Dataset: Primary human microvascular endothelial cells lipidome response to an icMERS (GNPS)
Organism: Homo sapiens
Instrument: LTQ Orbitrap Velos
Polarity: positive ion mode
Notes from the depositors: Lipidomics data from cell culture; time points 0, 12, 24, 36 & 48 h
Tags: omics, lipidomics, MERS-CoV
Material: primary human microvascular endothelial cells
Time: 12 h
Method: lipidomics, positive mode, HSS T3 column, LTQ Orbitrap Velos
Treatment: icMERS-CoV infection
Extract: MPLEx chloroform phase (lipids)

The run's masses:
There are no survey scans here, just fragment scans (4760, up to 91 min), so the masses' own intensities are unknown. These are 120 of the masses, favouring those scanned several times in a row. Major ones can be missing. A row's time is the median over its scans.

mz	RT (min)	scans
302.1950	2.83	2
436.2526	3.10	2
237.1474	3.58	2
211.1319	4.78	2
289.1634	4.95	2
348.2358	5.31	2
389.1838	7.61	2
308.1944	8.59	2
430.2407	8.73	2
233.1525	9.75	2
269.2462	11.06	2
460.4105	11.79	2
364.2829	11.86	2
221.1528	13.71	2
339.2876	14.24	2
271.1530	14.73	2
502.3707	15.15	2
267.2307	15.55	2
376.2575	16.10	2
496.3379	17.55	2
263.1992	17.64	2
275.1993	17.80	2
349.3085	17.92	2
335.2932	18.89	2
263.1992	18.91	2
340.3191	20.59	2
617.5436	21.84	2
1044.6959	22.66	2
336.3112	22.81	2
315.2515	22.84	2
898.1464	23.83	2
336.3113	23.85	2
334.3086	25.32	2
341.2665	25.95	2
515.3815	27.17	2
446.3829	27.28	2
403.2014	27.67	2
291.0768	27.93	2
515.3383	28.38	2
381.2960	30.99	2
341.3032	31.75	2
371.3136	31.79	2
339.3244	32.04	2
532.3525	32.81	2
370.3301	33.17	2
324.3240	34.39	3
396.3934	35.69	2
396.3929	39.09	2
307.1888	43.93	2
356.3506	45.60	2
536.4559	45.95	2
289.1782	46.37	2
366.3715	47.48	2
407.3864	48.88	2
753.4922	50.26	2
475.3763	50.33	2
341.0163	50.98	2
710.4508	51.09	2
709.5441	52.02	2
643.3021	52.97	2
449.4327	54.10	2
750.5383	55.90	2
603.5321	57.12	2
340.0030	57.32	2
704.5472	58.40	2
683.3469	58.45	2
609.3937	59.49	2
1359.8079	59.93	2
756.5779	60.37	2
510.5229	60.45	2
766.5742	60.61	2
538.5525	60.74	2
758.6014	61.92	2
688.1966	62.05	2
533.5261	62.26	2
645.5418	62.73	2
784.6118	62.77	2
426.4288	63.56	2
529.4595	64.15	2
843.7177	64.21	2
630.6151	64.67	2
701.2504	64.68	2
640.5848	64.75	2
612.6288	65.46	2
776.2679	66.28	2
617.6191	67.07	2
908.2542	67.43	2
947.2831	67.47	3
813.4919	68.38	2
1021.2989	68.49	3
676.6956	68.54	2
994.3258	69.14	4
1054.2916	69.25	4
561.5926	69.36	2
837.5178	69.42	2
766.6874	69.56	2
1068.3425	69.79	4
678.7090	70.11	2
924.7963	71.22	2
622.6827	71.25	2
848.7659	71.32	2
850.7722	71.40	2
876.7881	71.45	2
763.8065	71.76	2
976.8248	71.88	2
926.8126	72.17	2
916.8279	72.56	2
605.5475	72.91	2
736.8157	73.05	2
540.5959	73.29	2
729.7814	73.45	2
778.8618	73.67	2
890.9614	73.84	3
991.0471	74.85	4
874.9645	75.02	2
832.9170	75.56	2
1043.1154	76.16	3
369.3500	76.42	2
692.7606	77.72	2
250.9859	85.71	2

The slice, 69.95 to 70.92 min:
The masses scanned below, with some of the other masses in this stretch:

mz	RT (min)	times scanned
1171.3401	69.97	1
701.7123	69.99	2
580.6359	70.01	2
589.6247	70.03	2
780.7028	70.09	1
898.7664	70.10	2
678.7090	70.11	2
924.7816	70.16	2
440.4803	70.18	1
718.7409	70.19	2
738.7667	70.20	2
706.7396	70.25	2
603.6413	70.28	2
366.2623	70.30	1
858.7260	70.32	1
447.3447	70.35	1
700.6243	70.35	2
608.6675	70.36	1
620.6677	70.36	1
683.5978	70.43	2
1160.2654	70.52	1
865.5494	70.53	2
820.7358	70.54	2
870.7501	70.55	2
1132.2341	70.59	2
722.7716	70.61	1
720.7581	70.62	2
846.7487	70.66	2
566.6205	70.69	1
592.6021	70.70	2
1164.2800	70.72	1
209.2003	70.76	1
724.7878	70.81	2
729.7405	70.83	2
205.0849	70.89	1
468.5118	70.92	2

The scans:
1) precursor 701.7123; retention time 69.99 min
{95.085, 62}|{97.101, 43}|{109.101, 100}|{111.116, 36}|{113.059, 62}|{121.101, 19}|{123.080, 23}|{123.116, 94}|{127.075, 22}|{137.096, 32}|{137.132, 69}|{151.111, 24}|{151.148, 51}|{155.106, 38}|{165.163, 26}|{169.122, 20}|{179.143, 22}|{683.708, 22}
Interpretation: Ion formula probably C48H93O2+. A better scan would help confirm this. Estimated probability 0.78.
Possible structures for C48H92O2 [M+H]+ (probability):
  triacontyl (9Z,12Z)-octadeca-9,12-dienoate, CCCCCC=CCC=CCCCCCCCC(=O)OCCCCCCCCCCCCCCCCCCCCCCCCCCCCCC 0.06
  [(9Z,12Z)-octadeca-9,12-dienyl] triacontanoate, CCCCCC=CCC=CCCCCCCCCOC(=O)CCCCCCCCCCCCCCCCCCCCCCCCCCCCC 0.05
  [(Z)-triacont-21-enyl] (Z)-octadec-9-enoate, CCCCCCCCC=CCCCCCCCCCCCCCCCCCCCCOC(=O)CCCCCCCC=CCCCCCCCC 0.03
  other 0.86
Peak formulas, by exact mass:
  95.085: C7H11+
  97.101: C7H13+
  109.101: C8H13+
  111.116: C8H15+
  113.059: C6H9O2+
  121.101: C9H13+
  123.080: C8H11O+
  123.116: C9H15+
  127.075: C7H11O2+
  137.096: C9H13O+
  137.132: C10H17+
  151.111: C10H15O+
  151.148: C11H19+
  155.106: C9H15O2+
  165.163: C12H21+
  169.122: C10H17O2+
  179.143: C12H19O+
  683.708: C48H91O+ (H2O lost)

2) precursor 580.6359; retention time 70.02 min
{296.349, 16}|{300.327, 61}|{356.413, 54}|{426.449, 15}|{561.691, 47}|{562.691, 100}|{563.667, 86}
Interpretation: Ion formula probably C39H82NO+.

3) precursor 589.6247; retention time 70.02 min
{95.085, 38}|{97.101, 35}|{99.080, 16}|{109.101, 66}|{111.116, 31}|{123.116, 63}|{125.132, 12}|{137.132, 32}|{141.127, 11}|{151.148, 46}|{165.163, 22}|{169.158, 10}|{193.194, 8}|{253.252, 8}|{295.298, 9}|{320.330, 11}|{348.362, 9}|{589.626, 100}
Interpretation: Ion formula probably C41H81O+. Estimated probability 0.52.
Peak formulas, by exact mass:
  95.085: C7H11+
  97.101: C7H13+
  99.080: C6H11O+
  109.101: C8H13+
  111.116: C8H15+
  123.116: C9H15+
  125.132: C9H17+
  137.132: C10H17+
  141.127: C9H17O+
  151.148: C11H19+
  165.163: C12H21+
  169.158: C11H21O+
  193.194: C14H25+
  253.252: C17H33O+
  295.298: C20H39O+
  589.626: precursor

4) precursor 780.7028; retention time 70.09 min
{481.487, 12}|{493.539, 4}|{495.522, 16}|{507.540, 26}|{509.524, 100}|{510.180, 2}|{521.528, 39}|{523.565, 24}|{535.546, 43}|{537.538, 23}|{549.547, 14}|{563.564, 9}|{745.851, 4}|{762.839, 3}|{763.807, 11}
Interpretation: Ion formula probably C48H94NO6+. A better scan would help confirm this.

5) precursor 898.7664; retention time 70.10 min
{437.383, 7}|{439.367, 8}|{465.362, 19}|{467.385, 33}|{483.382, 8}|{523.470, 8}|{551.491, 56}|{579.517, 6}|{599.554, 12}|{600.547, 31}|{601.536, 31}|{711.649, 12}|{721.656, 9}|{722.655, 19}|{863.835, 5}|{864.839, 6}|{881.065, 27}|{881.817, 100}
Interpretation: Ion formula probably C57H102NO6+. What was isolated is the M+2 isotope of that ion. Estimated probability 0.87.

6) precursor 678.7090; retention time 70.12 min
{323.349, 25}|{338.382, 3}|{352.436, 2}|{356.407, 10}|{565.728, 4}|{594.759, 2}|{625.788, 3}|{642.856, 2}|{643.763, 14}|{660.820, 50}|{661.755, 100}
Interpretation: Likely inorganic or metal-containing ion. Estimated probability 0.65.

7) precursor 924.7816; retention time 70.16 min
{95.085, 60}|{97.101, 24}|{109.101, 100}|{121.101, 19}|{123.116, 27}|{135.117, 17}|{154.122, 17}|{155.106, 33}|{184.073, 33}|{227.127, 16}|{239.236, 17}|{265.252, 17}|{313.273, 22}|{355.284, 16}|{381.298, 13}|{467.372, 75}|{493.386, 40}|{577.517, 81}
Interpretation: By mass alone: 155.106 C9H15O2+, 154.122 C9H16NO+, 135.117 C10H15+, 123.116 C9H15+, 121.101 C9H13+, 109.101 C8H13+, 97.101 C7H13+, 95.085 C7H11+. Formula: undetermined. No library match.

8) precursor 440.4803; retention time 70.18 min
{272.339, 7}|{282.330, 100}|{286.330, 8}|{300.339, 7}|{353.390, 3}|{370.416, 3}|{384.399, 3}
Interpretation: Ion formula probably C29H62NO+.

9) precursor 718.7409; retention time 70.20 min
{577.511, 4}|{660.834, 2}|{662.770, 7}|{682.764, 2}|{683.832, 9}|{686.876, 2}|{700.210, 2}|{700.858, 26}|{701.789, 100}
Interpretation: Ion formula probably C48H96NO2+. A better scan would help confirm this. Much of the strong signal is not assigned to this ion.

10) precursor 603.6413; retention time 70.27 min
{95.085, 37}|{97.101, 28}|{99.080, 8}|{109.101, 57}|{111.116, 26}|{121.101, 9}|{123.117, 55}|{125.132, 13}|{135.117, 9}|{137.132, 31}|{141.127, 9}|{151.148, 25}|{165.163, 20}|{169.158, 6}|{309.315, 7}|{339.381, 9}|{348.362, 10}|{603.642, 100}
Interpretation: Ion formula probably C42H83O+. Estimated probability 0.74.
Peak formulas, by exact mass:
  95.085: C7H11+
  97.101: C7H13+
  99.080: C6H11O+
  109.101: C8H13+
  111.116: C8H15+
  121.101: C9H13+
  123.117: C9H15+
  125.132: C9H17+
  135.117: C10H15+
  137.132: C10H17+
  141.127: C9H17O+
  151.148: C11H19+
  165.163: C12H21+
  169.158: C11H21O+
  309.315: C21H41O+
  603.642: precursor

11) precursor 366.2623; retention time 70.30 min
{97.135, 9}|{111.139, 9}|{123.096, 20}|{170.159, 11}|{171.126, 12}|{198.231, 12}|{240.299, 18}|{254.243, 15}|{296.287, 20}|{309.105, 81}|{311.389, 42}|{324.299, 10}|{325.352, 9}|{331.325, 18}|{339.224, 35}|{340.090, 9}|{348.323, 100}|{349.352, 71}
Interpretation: Ion formula probably C21H36NO4+. A better scan would help confirm this.

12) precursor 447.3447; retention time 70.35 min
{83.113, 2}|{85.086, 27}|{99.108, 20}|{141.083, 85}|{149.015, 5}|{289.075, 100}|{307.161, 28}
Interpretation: Ion formula probably C28H47O4+. A better scan would help confirm this. Much of the strong signal is not assigned to this ion.

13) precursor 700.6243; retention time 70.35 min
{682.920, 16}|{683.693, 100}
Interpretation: Ion formula probably C42H86NO4S+. A better scan would help confirm this. Much of the strong signal is not assigned to this ion.

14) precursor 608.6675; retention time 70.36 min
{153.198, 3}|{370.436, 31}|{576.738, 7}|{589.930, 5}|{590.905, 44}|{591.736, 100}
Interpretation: Ion formula probably C41H86NO+.

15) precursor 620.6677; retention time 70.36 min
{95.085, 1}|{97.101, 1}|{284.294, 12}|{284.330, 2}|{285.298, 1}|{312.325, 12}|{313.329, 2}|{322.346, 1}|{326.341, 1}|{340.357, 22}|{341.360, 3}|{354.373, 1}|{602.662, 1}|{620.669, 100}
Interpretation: Ion formula probably C42H86NO+. Estimated probability 0.67.
Peak formulas, by exact mass:
  284.294: C18H38NO+
  284.330: C19H42N+
  312.325: C20H42NO+
  340.357: C22H46NO+
  620.669: precursor

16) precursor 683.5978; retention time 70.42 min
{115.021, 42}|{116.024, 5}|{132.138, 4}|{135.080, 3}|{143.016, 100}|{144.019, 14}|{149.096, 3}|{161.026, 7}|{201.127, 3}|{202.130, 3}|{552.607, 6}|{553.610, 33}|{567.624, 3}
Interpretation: Likely formula C42H82O4S ([M+H]+, ion C42H83O4S+). Estimated probability 0.71.
Possible structures for C42H82O4S [M+H]+ (probability):
  octadecyl 3-(3-octadecoxy-3-oxopropyl)sulfanylpropanoate, CCCCCCCCCCCCCCCCCCOC(=O)CCSCCC(=O)OCCCCCCCCCCCCCCCCCC 0.45
  CC(C)CCCCCCCCCCCCCCCOC(=O)CCSCCC(=O)OCCCCCCCCCCCCCCCC(C)C 0.04
  other 0.51
Peak formulas, by exact mass:
  115.021: C5H7OS+
  143.016: C6H7O2S+
  161.026: C6H9O3S+

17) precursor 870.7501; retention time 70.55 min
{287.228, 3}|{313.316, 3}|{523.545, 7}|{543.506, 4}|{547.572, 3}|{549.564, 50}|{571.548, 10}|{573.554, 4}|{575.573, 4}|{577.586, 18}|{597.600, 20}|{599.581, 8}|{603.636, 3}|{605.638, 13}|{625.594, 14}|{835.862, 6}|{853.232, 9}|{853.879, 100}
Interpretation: Ion formula probably C55H100NO6+. Much of the strong signal is not assigned to this ion.

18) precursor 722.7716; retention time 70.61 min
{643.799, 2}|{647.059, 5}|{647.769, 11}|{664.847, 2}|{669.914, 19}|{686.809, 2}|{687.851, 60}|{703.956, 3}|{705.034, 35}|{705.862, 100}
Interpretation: Ion formula probably C48H100NO2+. A better scan would help confirm this. Much of the strong signal is not assigned to this ion.

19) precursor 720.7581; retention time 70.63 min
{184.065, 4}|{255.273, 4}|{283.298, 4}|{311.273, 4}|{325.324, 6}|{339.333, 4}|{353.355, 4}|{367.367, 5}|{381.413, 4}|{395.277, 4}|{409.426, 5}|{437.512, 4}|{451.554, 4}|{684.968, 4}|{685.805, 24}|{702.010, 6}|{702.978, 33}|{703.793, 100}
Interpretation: Ion formula probably C48H98NO2+. A better scan would help confirm this. Much of the strong signal is not assigned to this ion.

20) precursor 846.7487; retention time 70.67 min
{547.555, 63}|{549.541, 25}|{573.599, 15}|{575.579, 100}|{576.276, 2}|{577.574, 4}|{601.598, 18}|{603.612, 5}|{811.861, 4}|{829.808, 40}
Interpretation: Ion formula probably C53H100NO6+. A better scan would help confirm this.

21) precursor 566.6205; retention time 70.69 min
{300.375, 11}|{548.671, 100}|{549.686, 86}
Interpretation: Composition C38H80NO+; not identified further. A better scan would help confirm this.

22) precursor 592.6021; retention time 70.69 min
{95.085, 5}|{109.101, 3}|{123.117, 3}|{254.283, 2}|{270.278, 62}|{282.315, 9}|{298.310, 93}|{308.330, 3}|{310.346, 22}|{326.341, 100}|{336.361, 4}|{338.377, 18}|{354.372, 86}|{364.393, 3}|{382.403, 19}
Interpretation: Ion formula probably C39H78NO2+. Estimated probability 0.90.
Peak formulas, by exact mass:
  95.085: C7H11+
  270.278: C17H36NO+
  282.315: C19H40N+
  298.310: C19H40NO+
  310.346: C21H44N+
  326.341: C21H44NO+
  336.361: C23H46N+
  338.377: C23H48N+
  354.372: C23H48NO+
  382.403: C25H52NO+

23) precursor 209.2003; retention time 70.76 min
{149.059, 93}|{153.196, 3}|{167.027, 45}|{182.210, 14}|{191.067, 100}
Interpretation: Composition C13H25N2+; not identified further. A better scan would help confirm this. Much of the strong signal is not assigned to this ion.

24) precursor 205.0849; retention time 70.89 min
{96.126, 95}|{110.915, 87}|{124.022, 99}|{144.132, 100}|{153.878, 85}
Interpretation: Ion formula probably C12H13O3+.

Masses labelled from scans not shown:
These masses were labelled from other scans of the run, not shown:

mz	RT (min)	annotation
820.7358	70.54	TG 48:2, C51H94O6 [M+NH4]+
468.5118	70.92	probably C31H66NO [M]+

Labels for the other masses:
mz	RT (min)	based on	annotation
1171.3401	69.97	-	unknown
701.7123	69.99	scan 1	tentatively C48H93O2+
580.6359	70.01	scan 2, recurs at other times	tentatively C39H82NO+ (perhaps background, or a peak's tail)
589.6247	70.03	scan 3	tentatively C41H81O+
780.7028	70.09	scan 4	tentatively C48H94NO6+
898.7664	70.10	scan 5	perhaps an isotope peak of C57H102NO6+
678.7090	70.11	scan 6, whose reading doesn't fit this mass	unknown
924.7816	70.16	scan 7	unknown
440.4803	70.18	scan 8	tentatively C29H62NO+
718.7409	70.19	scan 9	tentatively C48H96NO2+ (the spectrum may be mixed)
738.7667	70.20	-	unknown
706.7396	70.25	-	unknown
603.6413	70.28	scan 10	tentatively C42H83O+
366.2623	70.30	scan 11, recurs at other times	tentatively C21H36NO4+ (perhaps background, or a peak's tail)
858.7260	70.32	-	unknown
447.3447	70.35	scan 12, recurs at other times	tentatively C28H47O4+ (the spectrum may be mixed) (perhaps background, or a peak's tail)
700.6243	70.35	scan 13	tentatively C42H86NO4S+ (the spectrum may be mixed)
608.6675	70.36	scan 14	tentatively C41H86NO+
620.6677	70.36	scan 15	tentatively C42H86NO+
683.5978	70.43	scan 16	probably C42H82O4S [M+H]+
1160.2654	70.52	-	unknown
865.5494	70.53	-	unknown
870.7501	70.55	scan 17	tentatively C55H100NO6+ (the spectrum may be mixed)
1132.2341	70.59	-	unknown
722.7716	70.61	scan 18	tentatively C48H100NO2+ (the spectrum may be mixed)
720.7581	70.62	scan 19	tentatively C48H98NO2+ (the spectrum may be mixed)
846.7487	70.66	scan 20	tentatively C53H100NO6+
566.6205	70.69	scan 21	probably C38H80NO+
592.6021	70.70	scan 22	tentatively C39H78NO2+
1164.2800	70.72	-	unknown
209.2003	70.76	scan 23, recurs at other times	probably C13H25N2+ (the spectrum may be mixed) (perhaps background, or a peak's tail)
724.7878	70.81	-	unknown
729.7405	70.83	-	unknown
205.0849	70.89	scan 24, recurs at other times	tentatively C12H13O3+ (perhaps background, or a peak's tail)